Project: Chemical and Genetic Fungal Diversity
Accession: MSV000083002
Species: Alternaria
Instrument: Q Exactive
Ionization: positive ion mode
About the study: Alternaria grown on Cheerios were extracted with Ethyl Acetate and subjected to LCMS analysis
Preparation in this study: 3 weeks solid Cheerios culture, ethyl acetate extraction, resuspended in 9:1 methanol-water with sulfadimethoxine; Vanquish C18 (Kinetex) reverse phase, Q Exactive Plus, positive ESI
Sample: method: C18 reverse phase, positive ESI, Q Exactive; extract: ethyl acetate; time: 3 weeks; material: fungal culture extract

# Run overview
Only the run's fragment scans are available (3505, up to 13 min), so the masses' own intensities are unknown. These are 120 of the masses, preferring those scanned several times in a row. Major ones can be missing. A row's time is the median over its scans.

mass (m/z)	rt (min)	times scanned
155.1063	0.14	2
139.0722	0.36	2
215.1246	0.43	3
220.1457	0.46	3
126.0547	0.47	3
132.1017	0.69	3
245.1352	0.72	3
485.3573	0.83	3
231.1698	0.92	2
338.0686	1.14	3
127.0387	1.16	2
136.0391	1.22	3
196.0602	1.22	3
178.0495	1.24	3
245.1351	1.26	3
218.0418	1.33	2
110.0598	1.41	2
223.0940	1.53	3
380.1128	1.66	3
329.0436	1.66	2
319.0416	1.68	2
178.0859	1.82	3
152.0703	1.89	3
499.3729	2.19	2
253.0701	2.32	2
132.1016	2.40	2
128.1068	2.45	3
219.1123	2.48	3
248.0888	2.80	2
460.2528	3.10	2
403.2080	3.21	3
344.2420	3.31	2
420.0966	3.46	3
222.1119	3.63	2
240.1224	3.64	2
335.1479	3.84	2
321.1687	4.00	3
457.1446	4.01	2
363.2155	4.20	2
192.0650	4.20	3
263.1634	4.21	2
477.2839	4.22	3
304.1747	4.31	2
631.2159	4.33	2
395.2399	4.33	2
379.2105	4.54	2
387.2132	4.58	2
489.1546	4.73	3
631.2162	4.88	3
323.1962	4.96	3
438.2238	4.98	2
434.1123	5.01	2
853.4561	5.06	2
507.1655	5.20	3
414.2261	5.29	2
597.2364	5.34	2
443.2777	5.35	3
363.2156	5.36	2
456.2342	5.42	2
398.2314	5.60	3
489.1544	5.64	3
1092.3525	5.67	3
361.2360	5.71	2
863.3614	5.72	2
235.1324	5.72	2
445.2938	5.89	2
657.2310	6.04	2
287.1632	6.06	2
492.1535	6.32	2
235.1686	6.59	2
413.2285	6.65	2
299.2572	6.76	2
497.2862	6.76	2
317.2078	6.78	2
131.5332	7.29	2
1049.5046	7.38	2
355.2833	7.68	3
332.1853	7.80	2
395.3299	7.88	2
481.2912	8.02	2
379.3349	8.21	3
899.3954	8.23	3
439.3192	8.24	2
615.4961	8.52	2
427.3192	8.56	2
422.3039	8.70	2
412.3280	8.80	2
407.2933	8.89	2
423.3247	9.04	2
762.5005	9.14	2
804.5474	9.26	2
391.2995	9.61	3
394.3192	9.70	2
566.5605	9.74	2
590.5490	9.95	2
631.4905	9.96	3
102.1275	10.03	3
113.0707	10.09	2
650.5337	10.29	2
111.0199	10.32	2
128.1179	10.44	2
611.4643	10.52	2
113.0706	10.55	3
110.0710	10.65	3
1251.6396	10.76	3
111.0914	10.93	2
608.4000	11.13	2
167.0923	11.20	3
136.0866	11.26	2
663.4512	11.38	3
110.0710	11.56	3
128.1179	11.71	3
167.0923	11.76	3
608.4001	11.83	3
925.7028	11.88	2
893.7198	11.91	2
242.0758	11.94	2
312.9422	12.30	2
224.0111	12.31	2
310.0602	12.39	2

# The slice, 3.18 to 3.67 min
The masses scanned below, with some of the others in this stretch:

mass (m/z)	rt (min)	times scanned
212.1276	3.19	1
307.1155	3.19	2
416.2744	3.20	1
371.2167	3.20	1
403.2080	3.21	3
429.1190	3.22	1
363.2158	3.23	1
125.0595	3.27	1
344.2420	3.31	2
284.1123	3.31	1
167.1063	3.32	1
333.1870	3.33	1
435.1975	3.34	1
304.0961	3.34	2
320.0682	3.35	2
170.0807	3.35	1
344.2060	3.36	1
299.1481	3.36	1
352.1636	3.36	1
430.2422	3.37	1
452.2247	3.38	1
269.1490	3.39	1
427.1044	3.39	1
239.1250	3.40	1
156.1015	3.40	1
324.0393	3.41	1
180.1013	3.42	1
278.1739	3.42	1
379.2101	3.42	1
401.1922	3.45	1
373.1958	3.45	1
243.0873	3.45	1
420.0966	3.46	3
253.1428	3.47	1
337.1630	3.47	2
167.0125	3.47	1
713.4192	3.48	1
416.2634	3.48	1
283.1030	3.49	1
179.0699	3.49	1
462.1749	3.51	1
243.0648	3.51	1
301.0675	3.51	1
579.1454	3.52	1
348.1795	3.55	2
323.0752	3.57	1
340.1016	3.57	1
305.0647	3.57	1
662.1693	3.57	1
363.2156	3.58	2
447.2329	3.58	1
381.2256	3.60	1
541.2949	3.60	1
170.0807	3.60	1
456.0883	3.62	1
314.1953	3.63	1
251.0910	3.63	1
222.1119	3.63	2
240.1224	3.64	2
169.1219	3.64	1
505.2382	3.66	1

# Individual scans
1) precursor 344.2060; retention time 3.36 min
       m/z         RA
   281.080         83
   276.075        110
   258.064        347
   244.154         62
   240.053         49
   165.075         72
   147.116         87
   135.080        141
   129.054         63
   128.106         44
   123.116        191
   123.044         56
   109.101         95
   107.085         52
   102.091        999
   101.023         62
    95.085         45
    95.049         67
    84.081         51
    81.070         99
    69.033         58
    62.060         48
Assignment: Best ion formula, uncertain: C17H30NO6+. Estimated probability 0.73.
Assigned peaks: 244.154 = C12H22NO4+ loss of C5H8O2; 165.075 = C6H13O5+ loss of C11H17NO; 147.116 = C11H15+ loss of C6H15NO6; 135.080 = C9H11O+; 129.054 = C6H9O3+; 123.116 = C9H15+; 123.044 = C7H7O2+; 109.101 = C8H13+; 107.085 = C8H11+; 101.023 = C4H5O3+; 95.085 = C7H11+; 95.049 = C6H7O+; 81.070 = C6H9+; 69.033 = C4H5O+

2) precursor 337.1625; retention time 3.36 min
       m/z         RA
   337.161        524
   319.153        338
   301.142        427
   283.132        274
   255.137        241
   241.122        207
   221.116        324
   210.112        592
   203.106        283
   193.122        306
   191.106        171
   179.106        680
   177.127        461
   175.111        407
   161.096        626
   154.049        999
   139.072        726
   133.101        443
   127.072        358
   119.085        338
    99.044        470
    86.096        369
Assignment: Neutral losses: H2O to 319.153, 2 H2O to 301.142, 3 H2O to 283.132, C6H10O5 to 175.111. Small ions: 133.101 C10H13+, 119.085 C9H11+, 99.044 C5H7O2+, 86.096 C5H12N+. Often a marker: 86.096 (leucine or isoleucine immonium); isomers are possible.

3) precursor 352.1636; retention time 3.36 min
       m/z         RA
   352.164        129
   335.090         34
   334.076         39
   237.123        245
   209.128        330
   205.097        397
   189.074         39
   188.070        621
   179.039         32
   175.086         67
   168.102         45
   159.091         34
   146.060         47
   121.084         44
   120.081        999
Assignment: Formula C20H21N3O3, ion [M+H]+. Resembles H-phe-trp-oh (NC(Cc1ccccc1)C(=O)NC(Cc1c[nH]c2ccccc12)C(=O)O) but not peak for peak; possibly an isomer.
Assigned peaks: 352.164 = C20H22N3O3+ precursor; 205.097 = C11H13N2O2+ loss of C9H9NO; 188.070 = C11H10NO2+ loss of C9H12N2O; 175.086 = C10H11N2O+ loss of C10H11NO2; 159.091 = C10H11N2+ loss of C10H11NO3; 146.060 = C9H8NO+; 120.081 = C8H10N+

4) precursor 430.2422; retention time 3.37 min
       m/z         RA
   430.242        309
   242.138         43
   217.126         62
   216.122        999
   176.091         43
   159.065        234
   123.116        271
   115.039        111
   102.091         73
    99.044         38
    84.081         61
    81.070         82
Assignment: The ion is C21H36NO8+. Estimated probability 0.99.
Assigned peaks: 430.242 = C21H36NO8+ precursor; 242.138 = C12H20NO4+ loss of C9H16O4; 216.122 = C10H18NO4+; 176.091 = C7H14NO4+; 159.065 = C7H11O4+; 123.116 = C9H15+; 115.039 = C5H7O3+; 102.091 = C5H12NO+; 84.081 = C5H10N+; 81.070 = C6H9+

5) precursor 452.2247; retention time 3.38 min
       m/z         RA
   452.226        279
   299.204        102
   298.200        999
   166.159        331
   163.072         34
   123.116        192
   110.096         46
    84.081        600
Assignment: [M+Na]+ of C21H35NO8; best candidate, uncertain: COC(=O)CCC(=O)OCCN1C(C)(C)CC(OC(=O)CCC(=O)OC)CC1(C)C. Estimated probability 0.52.
Ranked candidates for C21H35NO8 [M+Na]+: COC(=O)CCC(=O)OCCN1C(C)(C)CC(OC(=O)CCC(=O)OC)CC1(C)C, p=0.52; not listed, p=0.48
Assigned peaks: 452.226 = C21H35NNaO8+ precursor; 298.200 = C16H28NO4+ loss of C5H7NaO4; 166.159 = C11H20N+; 123.116 = C9H15+; 110.096 = C7H12N+; 84.081 = C5H10N+

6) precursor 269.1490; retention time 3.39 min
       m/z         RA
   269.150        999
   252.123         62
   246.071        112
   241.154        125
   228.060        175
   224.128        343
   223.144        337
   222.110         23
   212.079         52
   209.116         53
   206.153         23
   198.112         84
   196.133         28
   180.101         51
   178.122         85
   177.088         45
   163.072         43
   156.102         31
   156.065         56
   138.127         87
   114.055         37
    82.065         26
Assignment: Best ion formula, uncertain: C13H21N2O4+. Estimated probability 0.77.
Assigned peaks: 269.150 = C13H21N2O4+ precursor; 252.123 = C13H18NO4+ loss of NH3; 241.154 = C12H21N2O3+ loss of CO; 224.128 = C12H18NO3+ loss of CH3NO; 223.144 = C12H19N2O2+ loss of CH2O2; 212.079 = C9H12N2O4+•; 209.116 = C12H17O3+ loss of CH4N2O; 198.112 = C10H16NO3+ loss of C3H5NO; 196.133 = C11H18NO2+ loss of C2H3NO2; 180.101 = C10H14NO2+ loss of C3H7NO2; 178.122 = C11H16NO+ loss of C2H5NO3; 156.102 = C8H14NO2+ loss of C5H7NO2; 156.065 = C7H10NO3+ loss of C6H11NO; 138.127 = C9H16N+ loss of C4H5NO4; 114.055 = C5H8NO2+ loss of C8H13NO2; 82.065 = C5H8N+ loss of C8H13NO4

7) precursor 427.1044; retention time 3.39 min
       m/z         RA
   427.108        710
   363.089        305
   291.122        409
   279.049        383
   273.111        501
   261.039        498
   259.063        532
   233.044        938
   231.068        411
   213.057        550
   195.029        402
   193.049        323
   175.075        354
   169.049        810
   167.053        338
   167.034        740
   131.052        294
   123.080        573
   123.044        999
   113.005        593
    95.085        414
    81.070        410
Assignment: Neutral losses: CH2O2 + H2O to 363.089. Small ions: 169.049 C8H9O4+, 123.080 C8H11O+, 123.044 C7H7O2+, 95.085 C7H11+, 81.070 C6H9+.

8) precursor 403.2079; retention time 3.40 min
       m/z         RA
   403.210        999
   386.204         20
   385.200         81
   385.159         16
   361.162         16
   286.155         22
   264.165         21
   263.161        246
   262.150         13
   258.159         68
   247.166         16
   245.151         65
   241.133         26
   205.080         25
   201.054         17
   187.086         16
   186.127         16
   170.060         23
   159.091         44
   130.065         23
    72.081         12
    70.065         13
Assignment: C21H32NaO6+; most likely C21H32O6 as [M+Na]+. No structure assigned. Estimated probability 0.83.
Assigned peaks: 403.210 = C21H32NaO6+ precursor; 361.162 = C18H26NaO6+ loss of C3H6; 263.161 = C14H24NaO3+ loss of C7H8O3; 258.159 = C15H23NaO2+•; 247.166 = C14H24NaO2+ loss of C7H8O4; 245.151 = C14H22NaO2+ loss of C7H10O4; 201.054 = C12H9O3+

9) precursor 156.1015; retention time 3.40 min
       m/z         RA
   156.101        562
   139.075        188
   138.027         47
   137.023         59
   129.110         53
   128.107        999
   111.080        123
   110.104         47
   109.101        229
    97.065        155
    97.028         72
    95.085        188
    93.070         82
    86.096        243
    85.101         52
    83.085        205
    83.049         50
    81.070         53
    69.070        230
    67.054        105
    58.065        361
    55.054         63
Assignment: [M+H]+ of C8H13NO2. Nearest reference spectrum Bemegride, CCC1(C)CC(=O)NC(=O)C1; the fit is partial, so an isomer is as likely.
Assigned peaks: 156.101 = C8H14NO2+ precursor; 139.075 = C8H11O2+ loss of NH3; 128.107 = C7H14NO+ loss of CO; 111.080 = C7H11O+ loss of CH3NO; 97.065 = C6H9O+ loss of C2H5NO; 93.070 = C7H9+ loss of CH5NO2; 86.096 = C5H12N+ loss of C3H2O2; 85.101 = C6H13+ loss of C2HNO2; 83.085 = C6H11+ loss of C2H3NO2; 69.070 = C5H9+ loss of C3H5NO2; 67.054 = C5H7+ loss of C3H7NO2; 55.054 = C4H7+ loss of C4H7NO2

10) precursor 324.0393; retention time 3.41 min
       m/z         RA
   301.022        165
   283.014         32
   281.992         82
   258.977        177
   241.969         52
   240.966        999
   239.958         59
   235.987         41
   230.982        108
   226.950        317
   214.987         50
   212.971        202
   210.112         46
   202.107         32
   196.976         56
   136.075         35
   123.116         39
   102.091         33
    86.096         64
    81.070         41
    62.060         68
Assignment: Small ions: 86.096 C5H12N+, 62.060 C2H8NO+. Tentative formulas, best first: C12H16Cl2NO5+ 0.23.

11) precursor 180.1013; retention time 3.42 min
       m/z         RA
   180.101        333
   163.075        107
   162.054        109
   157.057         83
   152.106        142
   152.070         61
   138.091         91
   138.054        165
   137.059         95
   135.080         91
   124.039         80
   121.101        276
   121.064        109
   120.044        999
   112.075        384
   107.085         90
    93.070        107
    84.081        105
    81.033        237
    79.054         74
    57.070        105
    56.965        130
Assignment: The ion is C10H14NO2+. Estimated probability 1.00.
Assigned peaks: 180.101 = C10H14NO2+ precursor; 163.075 = C10H11O2+ loss of NH3; 152.106 = C9H14NO+ loss of CO; 152.070 = C8H10NO2+ loss of C2H4; 138.091 = C8H12NO+ loss of C2H2O; 138.054 = C7H8NO2+ loss of C3H6; 137.059 = C8H9O2+ loss of C2H5N; 135.080 = C9H11O+ loss of CH3NO; 124.039 = C6H6NO2+ loss of C4H8; 121.064 = C8H9O+ loss of C2H5NO; 120.044 = C7H6NO+ loss of C3H8O; 112.075 = C6H10NO+ loss of C4H4O; 107.085 = C8H11+ loss of C2H3NO2; 93.070 = C7H9+ loss of C3H5NO2; 84.081 = C5H10N+ loss of C5H4O2; 81.033 = C5H5O+ loss of C5H9NO; 79.054 = C6H7+ loss of C4H7NO2; 57.070 = C4H9+ loss of C6H5NO2

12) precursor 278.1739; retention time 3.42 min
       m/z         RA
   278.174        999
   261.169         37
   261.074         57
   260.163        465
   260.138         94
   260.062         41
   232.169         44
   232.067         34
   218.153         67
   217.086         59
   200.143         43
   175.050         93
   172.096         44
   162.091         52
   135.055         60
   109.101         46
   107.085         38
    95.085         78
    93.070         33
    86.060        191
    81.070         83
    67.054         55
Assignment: Best ion formula, uncertain: C16H24NO3+. Estimated probability 0.76.
Assigned peaks: 278.174 = C16H24NO3+ precursor; 260.163 = C16H22NO2+ loss of H2O; 232.169 = C15H22NO+ loss of CH2O2; 218.153 = C14H20NO+ loss of C2H4O2; 200.143 = C14H18N+ loss of C2H6O3; 172.096 = C8H14NO3+ loss of C8H10; 162.091 = C10H12NO+ loss of C6H12O2; 109.101 = C8H13+ loss of C8H11NO3; 107.085 = C8H11+ loss of C8H13NO3; 95.085 = C7H11+ loss of C9H13NO3; 93.070 = C7H9+ loss of C9H15NO3; 86.060 = C4H8NO+ loss of C12H16O2; 81.070 = C6H9+ loss of C10H15NO3; 67.054 = C5H7+

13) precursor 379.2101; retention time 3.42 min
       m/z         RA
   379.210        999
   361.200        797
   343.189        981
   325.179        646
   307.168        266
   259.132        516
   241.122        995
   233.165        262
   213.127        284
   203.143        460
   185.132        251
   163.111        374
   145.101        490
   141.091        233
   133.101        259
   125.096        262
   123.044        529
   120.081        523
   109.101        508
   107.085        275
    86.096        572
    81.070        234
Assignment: Neutral losses: H2O to 361.200, 2 H2O to 343.189, 3 H2O to 325.179. Small ions: 163.111 C11H15O+, 145.101 C11H13+, 141.091 C8H13O2+, 133.101 C10H13+, 125.096 C8H13O+, 123.044 C7H7O2+, 120.081 C8H10N+, 109.101 C8H13+, 107.085 C8H11+, 86.096 C5H12N+, 81.070 C6H9+. Often a marker: 120.081 (phenylalanine immonium), 86.096 (leucine or isoleucine immonium); isomers are possible.

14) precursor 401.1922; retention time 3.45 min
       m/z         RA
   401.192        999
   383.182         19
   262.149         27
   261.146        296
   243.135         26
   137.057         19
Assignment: C21H30NaO6+; most likely C21H30O6 as [M+Na]+. No structure assigned. Estimated probability 0.97.
Ranked candidates for C21H30O6 [M+Na]+: CC1CC(=O)C2=C(O1)OC1(C)CCC3(O)C(C)(C)C(O)CC(=O)C3(C)C1C2, p=0.07; C=CC1(C)C2CC3=C(OC(C)CC3=O)OC2(C)CCC1(O)C(C)(C)C(=O)O, p=0.04; CC1CC(=O)C2=C(O1)OC1(C)C(O)CC3C(C)(C)C(O)CC(=O)C3(C)C1C2, p=0.03; not listed, p=0.86
Assigned peaks: 401.192 = C21H30NaO6+ precursor; 383.182 = C21H28NaO5+ loss of H2O; 261.146 = C14H22NaO3+ loss of C7H8O3; 243.135 = C14H20NaO2+ loss of C7H10O4; 137.057 = C6H10NaO2+

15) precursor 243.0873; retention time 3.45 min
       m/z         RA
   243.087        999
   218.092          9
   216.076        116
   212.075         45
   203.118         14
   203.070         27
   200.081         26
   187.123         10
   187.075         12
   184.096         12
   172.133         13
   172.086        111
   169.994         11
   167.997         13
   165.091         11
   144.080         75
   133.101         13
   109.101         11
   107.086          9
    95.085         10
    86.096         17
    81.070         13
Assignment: Tentatively lumichrome, Cc1cc2nc3[nH]c(=O)[nH]c(=O)c3nc2cc1C or a related isomer (C12H10N4O2, [M+H]+). Estimated probability 0.67.
Ranked candidates for C12H10N4O2 [M+H]+: lumichrome, Cc1cc2nc3[nH]c(=O)[nH]c(=O)c3nc2cc1C, p=0.25; not listed, p=0.75
Assigned peaks: 243.087 = C12H11N4O2+ precursor; 216.076 = C11H10N3O2+ loss of HCN; 200.081 = C11H10N3O+ loss of HNCO; 172.086 = C10H10N3+ loss of C2HNO2; 144.080 = C10H10N+ loss of C2HN3O2

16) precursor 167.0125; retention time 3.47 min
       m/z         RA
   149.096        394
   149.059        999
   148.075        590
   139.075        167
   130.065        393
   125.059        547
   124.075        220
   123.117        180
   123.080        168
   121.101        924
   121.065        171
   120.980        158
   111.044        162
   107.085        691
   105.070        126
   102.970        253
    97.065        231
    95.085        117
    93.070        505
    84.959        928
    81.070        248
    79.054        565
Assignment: Reads as inorganic or metal-containing ion. A better scan would help confirm this. Estimated probability 0.78.

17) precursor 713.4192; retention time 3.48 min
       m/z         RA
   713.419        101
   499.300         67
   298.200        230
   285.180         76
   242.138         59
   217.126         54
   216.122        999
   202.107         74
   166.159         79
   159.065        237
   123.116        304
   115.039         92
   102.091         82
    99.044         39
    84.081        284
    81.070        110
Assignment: Best ion formula, uncertain: C36H61N2O12+. Estimated probability 0.67.
Assigned peaks: 713.419 = C36H61N2O12+ precursor; 499.300 = C25H43N2O8+; 298.200 = C16H28NO4+; 285.180 = C14H25N2O4+; 242.138 = C12H20NO4+; 216.122 = C10H18NO4+; 202.107 = C9H16NO4+; 166.159 = C11H20N+; 159.065 = C7H11O4+; 123.116 = C9H15+; 115.039 = C5H7O3+; 102.091 = C5H12NO+; 84.081 = C5H10N+; 81.070 = C6H9+

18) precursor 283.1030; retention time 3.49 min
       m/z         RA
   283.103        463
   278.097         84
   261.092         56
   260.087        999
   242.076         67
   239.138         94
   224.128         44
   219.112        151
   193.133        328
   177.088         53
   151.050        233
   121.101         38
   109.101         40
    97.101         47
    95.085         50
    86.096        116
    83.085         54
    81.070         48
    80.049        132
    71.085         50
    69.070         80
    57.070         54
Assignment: Small ions: 86.096 C5H12N+, 83.085 C6H11+, 80.049 C5H6N+, 69.070 C5H9+, 57.070 C4H9+.

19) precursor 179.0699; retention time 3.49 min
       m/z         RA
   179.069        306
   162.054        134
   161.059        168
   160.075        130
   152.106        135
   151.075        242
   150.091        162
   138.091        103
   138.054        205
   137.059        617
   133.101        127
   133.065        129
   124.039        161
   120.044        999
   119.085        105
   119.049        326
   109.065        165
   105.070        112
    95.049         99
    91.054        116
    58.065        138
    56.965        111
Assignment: C10H11O3+; most likely C10H10O3 as [M+H]+. No structure assigned.

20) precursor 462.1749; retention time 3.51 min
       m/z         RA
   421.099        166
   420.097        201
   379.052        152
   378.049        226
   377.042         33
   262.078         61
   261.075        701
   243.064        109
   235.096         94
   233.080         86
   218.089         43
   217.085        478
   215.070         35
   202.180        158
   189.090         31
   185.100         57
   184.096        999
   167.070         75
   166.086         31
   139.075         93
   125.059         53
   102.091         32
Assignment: C23H28NO9+; most likely C23H27NO9 as [M+H]+. No structure assigned. Estimated probability 0.80.
Assigned peaks: 261.075 = C14H13O5+; 243.064 = C14H11O4+; 235.096 = C13H15O4+; 233.080 = C13H13O4+; 217.085 = C13H13O3+; 184.096 = C9H14NO3+; 167.070 = C9H11O3+; 139.075 = C8H11O2+; 125.059 = C7H9O2+

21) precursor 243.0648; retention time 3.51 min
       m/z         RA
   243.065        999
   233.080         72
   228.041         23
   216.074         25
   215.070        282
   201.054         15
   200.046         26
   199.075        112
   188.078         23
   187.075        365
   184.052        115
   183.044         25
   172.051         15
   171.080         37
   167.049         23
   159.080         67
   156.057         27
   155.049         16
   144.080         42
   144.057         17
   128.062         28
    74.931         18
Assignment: The ion is C14H11O4+. Estimated probability 1.00.
Assigned peaks: 243.065 = C14H11O4+ precursor; 215.070 = C13H11O3+ loss of CO; 199.075 = C13H11O2+ loss of CO2; 187.075 = C12H11O2+ loss of C2O2; 184.052 = C12H8O2+•; 183.044 = C12H7O2+ loss of C2H4O2; 171.080 = C12H11O+ loss of C2O3; 167.049 = C12H7O+ loss of C2H4O3; 159.080 = C11H11O+ loss of C3O3; 155.049 = C11H7O+ loss of C3H4O3

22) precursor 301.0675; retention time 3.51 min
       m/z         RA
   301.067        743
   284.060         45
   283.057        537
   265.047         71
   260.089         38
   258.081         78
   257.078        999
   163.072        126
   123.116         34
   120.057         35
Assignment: C14H14NaO6+; most likely C14H14O6 as [M+Na]+. No structure assigned. Estimated probability 0.96.
Ranked candidates for C14H14O6 [M+Na]+: Alternarienonic acid, COc1cc(O)c(C(=O)O)c(C2=C(C)CC(O)C2=O)c1, p=0.12; COc1cc(O)c2c(c1)C(C(=O)O)=C(C)CC(O)C2=O, p=0.03; not listed, p=0.85
Assigned peaks: 301.067 = C14H14NaO6+ precursor; 283.057 = C14H12NaO5+ loss of H2O; 257.078 = C13H14NaO4+ loss of CO2

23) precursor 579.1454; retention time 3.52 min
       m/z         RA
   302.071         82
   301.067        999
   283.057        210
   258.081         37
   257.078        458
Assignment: Comes out with scan 22, and the two masses fit one molecule, C14H14O6, as [M+Na]+ there and [2M+Na]+ here. The ion is then C28H28NaO12+.
Assigned peaks: 301.067 = C14H14NaO6+; 283.057 = C14H12NaO5+; 257.078 = C13H14NaO4+

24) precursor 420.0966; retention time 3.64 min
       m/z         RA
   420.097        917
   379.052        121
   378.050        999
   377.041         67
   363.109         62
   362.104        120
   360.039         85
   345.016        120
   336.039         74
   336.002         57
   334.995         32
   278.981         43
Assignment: Reads as iron adduct ion (FeC18H24N2O6+). Estimated probability 0.83.

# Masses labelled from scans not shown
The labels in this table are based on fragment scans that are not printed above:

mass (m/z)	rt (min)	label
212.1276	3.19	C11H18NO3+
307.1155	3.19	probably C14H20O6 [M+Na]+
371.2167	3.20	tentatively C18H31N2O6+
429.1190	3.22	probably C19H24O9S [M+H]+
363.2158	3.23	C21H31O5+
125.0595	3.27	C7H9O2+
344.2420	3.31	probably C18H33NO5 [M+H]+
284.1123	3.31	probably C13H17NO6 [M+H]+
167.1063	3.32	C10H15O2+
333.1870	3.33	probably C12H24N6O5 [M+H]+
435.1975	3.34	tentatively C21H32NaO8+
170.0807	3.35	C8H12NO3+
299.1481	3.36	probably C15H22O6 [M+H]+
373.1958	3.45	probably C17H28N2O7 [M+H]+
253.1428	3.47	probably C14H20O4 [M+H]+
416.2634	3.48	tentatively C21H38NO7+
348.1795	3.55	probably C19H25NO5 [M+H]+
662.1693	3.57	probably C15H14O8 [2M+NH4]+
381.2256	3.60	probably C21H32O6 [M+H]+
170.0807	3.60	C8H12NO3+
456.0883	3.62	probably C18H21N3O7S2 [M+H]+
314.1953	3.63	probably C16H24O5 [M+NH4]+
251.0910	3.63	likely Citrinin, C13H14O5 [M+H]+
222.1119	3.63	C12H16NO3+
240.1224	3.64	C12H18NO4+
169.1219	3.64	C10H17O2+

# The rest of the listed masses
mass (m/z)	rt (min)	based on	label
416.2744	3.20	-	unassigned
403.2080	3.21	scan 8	probably C21H32O6 [M+Na]+
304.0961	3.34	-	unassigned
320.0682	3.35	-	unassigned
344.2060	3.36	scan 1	tentatively C17H30NO6+
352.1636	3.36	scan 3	tentatively H-phe-trp-oh or an isomer, C20H21N3O3 [M+H]+
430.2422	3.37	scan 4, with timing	probably [M+H]+ of the molecule that gives 452.2247 (C21H35NO8), usually a lab contaminant
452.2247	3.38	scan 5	tentatively COC(=O)CCC(=O)OCCN1C(C)(C)CC(OC(=O)CCC(=O)OC)CC1(C)C, C21H35NO8 [M+Na]+, usually a lab contaminant
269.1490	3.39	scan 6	tentatively C13H21N2O4+
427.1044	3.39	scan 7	unassigned
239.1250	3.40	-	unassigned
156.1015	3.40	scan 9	tentatively Bemegride or an isomer, C8H13NO2 [M+H]+
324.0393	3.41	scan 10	unassigned
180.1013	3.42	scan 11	C10H14NO2+
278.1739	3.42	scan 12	tentatively C16H24NO3+
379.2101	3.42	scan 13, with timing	probably [M+H]+ of the molecule that gives 401.1922 (C21H30O6)
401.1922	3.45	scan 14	probably C21H30O6 [M+Na]+
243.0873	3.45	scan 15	tentatively lumichrome or an isomer, C12H10N4O2 [M+H]+
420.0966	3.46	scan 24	probably an iron adduct ion
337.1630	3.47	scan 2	unassigned
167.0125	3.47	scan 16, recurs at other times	probably an inorganic or metal-containing ion (perhaps background, or a peak's tail)
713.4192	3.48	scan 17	tentatively C36H61N2O12+
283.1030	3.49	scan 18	unassigned
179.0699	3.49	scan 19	probably C10H10O3 [M+H]+
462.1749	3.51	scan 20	probably C23H27NO9 [M+H]+
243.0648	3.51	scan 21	C14H11O4+
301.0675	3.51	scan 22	probably C14H14O6 [M+Na]+
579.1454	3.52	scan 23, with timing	probably [2M+Na]+ of the molecule that gives 301.0675 (C14H14O6)
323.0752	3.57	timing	probably [M+H]+ of the molecule that gives 662.1693 (C15H14O8)
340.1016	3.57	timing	probably [M+NH4]+ of the molecule that gives 662.1693 (C15H14O8)
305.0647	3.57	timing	probably [M+H-H2O]+ of the molecule that gives 662.1693 (C15H14O8)
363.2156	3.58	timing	probably [M+H-H2O]+ of the molecule that gives 381.2256 (C21H32O6)
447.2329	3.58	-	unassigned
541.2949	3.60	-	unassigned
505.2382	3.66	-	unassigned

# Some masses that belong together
- At 3.38 min, 2 masses probably come from one molecule, tentatively COC(=O)CCC(=O)OCCN1C(C)(C)CC(OC(=O)CCC(=O)OC)CC1(C)C (C21H35NO8), usually a lab contaminant: 452.2247 [M+Na]+ and 430.2422 [M+H]+.
- At 3.45 min, 2 masses probably come from one molecule, C21H30O6: 401.1922 [M+Na]+ and 379.2101 [M+H]+.
- At 3.51 min, 2 masses probably come from one molecule, C14H14O6: 301.0675 [M+Na]+ and 579.1454 [2M+Na]+.
- At 3.57 min, 4 masses probably come from one molecule, C15H14O8: 662.1693 [2M+NH4]+, 323.0752 [M+H]+, 340.1016 [M+NH4]+ and 305.0647 [M+H-H2O]+.
- At 3.60 min, 2 masses probably come from one molecule, C21H32O6: 381.2256 [M+H]+ and 363.2156 [M+H-H2O]+.